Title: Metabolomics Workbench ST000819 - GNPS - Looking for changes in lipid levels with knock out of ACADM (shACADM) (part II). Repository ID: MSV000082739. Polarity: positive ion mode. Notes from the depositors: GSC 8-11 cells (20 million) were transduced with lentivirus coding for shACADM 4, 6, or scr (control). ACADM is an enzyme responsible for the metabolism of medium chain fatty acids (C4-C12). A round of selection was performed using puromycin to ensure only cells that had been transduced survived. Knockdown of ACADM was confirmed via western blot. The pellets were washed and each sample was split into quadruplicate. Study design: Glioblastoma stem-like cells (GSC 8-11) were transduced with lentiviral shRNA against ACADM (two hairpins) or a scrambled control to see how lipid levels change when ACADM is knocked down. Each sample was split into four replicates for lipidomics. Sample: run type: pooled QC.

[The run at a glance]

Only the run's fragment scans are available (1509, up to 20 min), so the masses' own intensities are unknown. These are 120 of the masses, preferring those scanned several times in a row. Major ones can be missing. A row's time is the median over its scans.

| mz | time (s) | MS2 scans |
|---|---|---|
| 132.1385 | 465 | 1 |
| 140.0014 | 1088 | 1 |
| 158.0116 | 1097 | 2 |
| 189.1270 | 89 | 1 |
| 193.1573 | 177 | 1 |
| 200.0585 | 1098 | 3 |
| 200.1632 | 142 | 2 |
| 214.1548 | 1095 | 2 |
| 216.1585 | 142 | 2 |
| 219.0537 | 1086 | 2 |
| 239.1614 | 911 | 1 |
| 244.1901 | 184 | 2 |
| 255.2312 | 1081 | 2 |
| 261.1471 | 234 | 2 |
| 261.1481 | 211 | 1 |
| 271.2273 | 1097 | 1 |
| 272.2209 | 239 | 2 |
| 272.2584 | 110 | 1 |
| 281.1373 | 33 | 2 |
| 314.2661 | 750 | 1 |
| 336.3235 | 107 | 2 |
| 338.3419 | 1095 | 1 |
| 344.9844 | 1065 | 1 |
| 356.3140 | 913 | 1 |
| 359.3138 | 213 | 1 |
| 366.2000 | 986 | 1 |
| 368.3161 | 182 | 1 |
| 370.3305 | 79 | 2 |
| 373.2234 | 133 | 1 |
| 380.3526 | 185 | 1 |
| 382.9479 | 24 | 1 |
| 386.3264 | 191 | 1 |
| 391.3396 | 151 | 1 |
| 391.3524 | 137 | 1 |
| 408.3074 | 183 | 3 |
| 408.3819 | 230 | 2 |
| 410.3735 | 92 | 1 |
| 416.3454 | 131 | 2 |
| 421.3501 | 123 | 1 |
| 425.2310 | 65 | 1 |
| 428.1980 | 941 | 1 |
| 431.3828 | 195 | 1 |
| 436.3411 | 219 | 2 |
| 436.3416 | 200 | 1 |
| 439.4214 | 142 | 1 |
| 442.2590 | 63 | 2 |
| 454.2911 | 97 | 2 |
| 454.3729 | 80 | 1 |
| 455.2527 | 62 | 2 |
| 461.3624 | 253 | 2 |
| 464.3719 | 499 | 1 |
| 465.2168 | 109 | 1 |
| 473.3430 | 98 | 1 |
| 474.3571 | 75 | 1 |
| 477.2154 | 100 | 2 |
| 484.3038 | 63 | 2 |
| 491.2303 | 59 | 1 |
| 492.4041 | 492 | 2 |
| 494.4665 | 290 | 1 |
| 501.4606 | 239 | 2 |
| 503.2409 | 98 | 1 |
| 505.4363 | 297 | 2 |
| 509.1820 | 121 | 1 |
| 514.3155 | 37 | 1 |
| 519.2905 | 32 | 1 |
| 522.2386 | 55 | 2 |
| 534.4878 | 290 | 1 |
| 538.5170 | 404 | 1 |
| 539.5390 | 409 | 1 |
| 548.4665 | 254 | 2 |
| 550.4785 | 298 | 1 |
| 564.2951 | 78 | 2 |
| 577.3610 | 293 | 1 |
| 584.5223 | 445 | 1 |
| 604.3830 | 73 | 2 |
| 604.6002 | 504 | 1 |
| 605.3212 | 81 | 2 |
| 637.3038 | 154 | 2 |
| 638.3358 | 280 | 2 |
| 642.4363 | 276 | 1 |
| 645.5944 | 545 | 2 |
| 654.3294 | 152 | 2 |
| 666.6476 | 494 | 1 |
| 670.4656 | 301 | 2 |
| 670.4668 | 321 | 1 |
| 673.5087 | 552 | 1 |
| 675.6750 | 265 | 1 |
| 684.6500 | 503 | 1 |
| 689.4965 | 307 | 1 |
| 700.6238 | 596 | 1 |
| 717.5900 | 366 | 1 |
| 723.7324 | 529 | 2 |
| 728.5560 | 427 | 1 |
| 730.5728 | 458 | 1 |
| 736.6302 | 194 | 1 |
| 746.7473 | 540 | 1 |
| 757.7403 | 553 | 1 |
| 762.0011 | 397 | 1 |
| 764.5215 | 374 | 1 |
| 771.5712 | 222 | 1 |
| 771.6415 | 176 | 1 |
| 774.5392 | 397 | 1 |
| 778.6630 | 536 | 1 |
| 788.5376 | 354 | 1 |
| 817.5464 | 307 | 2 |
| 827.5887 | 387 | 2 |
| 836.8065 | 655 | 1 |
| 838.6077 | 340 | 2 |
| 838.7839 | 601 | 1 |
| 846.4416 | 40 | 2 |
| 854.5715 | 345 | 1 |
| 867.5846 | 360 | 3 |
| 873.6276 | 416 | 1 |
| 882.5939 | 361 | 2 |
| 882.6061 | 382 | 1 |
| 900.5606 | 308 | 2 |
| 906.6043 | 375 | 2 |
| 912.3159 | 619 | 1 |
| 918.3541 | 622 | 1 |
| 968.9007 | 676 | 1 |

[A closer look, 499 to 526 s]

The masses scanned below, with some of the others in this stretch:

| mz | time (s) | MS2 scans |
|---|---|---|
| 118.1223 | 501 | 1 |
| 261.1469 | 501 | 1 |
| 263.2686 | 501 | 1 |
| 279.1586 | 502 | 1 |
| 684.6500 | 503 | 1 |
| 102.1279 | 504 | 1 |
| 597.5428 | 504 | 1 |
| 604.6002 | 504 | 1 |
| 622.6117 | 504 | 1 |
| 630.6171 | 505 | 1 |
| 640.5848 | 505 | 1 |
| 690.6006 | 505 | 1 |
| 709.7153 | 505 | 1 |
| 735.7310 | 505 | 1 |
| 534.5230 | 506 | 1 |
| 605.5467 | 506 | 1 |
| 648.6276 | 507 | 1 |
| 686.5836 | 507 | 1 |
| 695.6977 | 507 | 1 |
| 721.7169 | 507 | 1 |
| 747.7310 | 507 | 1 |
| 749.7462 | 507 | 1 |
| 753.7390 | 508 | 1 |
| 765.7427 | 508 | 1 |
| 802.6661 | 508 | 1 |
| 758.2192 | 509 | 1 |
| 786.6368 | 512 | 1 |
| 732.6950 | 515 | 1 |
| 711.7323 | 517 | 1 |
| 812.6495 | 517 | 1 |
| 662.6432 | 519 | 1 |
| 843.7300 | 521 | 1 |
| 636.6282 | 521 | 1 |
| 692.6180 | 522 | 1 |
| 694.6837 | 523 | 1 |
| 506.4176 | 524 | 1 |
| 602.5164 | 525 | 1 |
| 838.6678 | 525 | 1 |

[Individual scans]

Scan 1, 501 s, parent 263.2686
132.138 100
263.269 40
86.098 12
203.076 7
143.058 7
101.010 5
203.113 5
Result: Ion formula probably C14H35N2O2+. Another ion of the same compound would help confirm this. Estimated probability 0.84.

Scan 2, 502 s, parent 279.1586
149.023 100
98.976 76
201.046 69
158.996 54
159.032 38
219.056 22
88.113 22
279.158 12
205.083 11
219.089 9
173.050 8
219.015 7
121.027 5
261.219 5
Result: Reads as calcium adduct ion (CaC10H27N2O4+). Estimated probability 0.73.

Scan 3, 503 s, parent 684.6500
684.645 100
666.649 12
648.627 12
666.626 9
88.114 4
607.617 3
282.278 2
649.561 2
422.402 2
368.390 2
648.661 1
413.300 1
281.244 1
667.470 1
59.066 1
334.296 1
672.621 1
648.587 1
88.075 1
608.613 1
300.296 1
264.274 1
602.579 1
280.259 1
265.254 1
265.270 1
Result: Assigned ions: 648.627 C42H82NO3+, 368.390 C24H50NO+, 334.296 C18H40NO4+, 282.278 C18H36NO+, 265.254 C18H33O+, 88.075 C4H10NO+. Ion formula probably C42H86NO5+.

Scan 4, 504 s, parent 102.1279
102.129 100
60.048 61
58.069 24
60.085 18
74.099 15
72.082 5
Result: Ion formula probably C6H16N+.

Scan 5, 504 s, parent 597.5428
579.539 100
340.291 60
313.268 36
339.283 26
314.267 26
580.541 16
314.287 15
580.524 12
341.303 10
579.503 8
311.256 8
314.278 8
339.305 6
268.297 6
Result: The ion is C37H73O5+. A better scan would help confirm this.

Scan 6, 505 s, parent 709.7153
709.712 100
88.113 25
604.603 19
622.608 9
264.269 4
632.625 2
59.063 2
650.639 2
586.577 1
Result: Candidate ion formulas, none certain: C45H93N2O3+ 0.14. Small ions: 88.113 C5H14N+.

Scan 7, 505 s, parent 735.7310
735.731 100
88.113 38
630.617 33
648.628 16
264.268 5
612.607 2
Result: Candidate ion formulas, none certain: C47H95N2O3+ 0.12. Small ions: 88.113 C5H14N+.

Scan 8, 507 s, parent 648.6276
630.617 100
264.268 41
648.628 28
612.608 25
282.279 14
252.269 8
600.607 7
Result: Peaks explained: 630.617 C42H80NO2+, 612.608 C42H78NO+, 264.268 C18H34N+. The fragments point to ceramide: Cer 18:1;O2/24:1, C42H81NO3, [M+H]+. Double-bond positions are not determined.

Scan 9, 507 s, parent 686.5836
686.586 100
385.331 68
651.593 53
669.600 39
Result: Appears at about the same time as scan 8, and together they fit one molecule, C42H81NO3, as [M+H]+ there and [M+K]+ here. That would make the ion C42H81KNO3+.

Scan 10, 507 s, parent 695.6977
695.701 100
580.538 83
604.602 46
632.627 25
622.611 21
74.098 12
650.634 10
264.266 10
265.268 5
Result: Reads as inorganic or metal-containing ion. Estimated probability 0.80.

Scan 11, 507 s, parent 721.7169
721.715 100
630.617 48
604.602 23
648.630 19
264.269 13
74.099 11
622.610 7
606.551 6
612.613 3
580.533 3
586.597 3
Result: Candidate ion formulas, none certain: C46H93N2O3+ 0.17.

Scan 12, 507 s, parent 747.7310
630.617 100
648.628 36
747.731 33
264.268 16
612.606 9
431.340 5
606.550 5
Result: Fragments: 648.628 C42H82NO3+, 630.617 C42H80NO2+, 264.268 C18H34N+. Tentatively the lipid Cer 48:3;O2 (C48H91NO3, [M+NH4]+). Estimated probability 0.63.

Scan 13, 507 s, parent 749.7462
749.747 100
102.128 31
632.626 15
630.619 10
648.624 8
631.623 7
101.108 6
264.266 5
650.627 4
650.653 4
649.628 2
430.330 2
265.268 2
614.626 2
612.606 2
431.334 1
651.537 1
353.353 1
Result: Candidate ion formulas, none certain: C48H97N2O3+ 0.13. Small ions: 102.128 C6H16N+, 101.108 C5H13N2+.

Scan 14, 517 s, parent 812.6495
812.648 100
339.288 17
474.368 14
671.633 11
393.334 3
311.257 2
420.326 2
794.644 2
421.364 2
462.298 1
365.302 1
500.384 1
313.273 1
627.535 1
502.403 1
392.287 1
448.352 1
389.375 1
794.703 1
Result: Tentatively the lipid PE O-42:3 (C47H90NO7P, [M+H]+). Estimated probability 0.56.

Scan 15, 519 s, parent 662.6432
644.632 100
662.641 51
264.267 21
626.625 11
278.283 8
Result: Assigned ions: 644.632 C43H82NO2+, 626.625 C43H80NO+, 264.267 C18H34N+. Tentatively the lipid Cer 43:2;O2 (C43H83NO3, [M+H]+). Estimated probability 0.58.

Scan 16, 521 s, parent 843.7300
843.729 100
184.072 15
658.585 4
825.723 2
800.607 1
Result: Peaks explained: 825.723 C49H98N2O5P+, 184.072 C5H15NO4P+. The ion is C49H100N2O6P+. Estimated probability 0.95. Likely class: Sphingolipids.

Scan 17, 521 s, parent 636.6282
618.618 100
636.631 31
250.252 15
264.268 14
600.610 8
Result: Peaks explained: 618.618 C41H80NO2+, 250.252 C17H32N+. Tentatively the lipid Cer 41:1;O2 (C41H81NO3, [M+H]+). Estimated probability 0.55.

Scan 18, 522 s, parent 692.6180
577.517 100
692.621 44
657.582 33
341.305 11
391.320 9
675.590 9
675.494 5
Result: Ion C43H82NO5+, likely [M+NH4]+ of C43H78O5; structure open. Estimated probability 0.92. Likely class: Glycerolipids. A better scan would help confirm this.

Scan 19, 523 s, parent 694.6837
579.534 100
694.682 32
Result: Reads as inorganic or metal-containing ion. Estimated probability 0.80.

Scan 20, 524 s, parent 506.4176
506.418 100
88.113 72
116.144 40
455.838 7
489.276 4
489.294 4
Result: Candidate ion formulas, none certain: C31H56NO4+ 0.28. Small ions: 116.144 C7H18N+, 88.113 C5H14N+.

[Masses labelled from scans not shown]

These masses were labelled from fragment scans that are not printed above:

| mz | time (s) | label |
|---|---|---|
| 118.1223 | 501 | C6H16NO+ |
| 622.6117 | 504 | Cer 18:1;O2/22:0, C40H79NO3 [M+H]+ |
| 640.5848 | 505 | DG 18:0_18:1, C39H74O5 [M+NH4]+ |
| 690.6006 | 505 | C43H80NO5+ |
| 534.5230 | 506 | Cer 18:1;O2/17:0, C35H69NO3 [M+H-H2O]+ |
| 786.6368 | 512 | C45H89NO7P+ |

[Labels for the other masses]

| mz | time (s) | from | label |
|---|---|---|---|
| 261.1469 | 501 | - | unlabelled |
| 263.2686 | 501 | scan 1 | tentatively C14H35N2O2+ |
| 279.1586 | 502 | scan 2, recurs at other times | probably a calcium adduct ion (perhaps background, or a peak's tail) |
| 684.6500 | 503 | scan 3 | tentatively C42H86NO5+ |
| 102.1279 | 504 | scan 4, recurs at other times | tentatively C6H16N+ (perhaps background, or a peak's tail) |
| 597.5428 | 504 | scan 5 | probably C37H73O5+ |
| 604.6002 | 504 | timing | probably [M+H-H2O]+ of the molecule that gives 622.6117 (Cer 18:1;O2/22:0) |
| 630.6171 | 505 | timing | probably [M+H-H2O]+ of the molecule that gives 648.6276 (Cer 18:1;O2/24:1) |
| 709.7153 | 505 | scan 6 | unlabelled |
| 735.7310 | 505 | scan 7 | unlabelled |
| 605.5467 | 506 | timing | probably [M+H-H2O]+ of the molecule that gives 640.5848 (DG 18:0_18:1) |
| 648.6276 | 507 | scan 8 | Cer 18:1;O2/24:1, C42H81NO3 [M+H]+ |
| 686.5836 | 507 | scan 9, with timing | probably [M+K]+ of the molecule that gives 648.6276 (Cer 18:1;O2/24:1) |
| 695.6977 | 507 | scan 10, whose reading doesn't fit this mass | unlabelled |
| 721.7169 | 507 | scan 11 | unlabelled |
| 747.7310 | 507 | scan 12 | tentatively Cer 48:3;O2, C48H91NO3 [M+NH4]+ |
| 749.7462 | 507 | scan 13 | unlabelled |
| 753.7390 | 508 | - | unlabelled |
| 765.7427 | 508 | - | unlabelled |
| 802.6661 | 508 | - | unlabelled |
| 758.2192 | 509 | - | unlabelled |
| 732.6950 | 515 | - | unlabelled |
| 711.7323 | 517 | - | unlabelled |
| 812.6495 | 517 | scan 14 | tentatively PE O-42:3, C47H90NO7P [M+H]+ |
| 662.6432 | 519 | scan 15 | tentatively Cer 43:2;O2, C43H83NO3 [M+H]+ |
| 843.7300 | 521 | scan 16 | C49H100N2O6P+ |
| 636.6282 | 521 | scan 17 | tentatively Cer 41:1;O2, C41H81NO3 [M+H]+ |
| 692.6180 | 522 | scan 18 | probably C43H78O5 [M+NH4]+ |
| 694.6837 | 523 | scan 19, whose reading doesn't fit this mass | unlabelled |
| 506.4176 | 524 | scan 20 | unlabelled |
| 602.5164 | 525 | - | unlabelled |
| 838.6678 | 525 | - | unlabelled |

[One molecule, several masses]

- At 504 s, 2 masses probably come from one molecule, Cer 18:1;O2/22:0 (C40H79NO3): 622.6117 [M+H]+ and 604.6002 [M+H-H2O]+.
- At 505 s, 2 masses probably come from one molecule, DG 18:0_18:1 (C39H74O5): 640.5848 [M+NH4]+ and 605.5467 [M+H-H2O]+.
- At 507 s, 3 masses probably come from one molecule, Cer 18:1;O2/24:1 (C42H81NO3): 648.6276 [M+H]+, 686.5836 [M+K]+ and 630.6171 [M+H-H2O]+.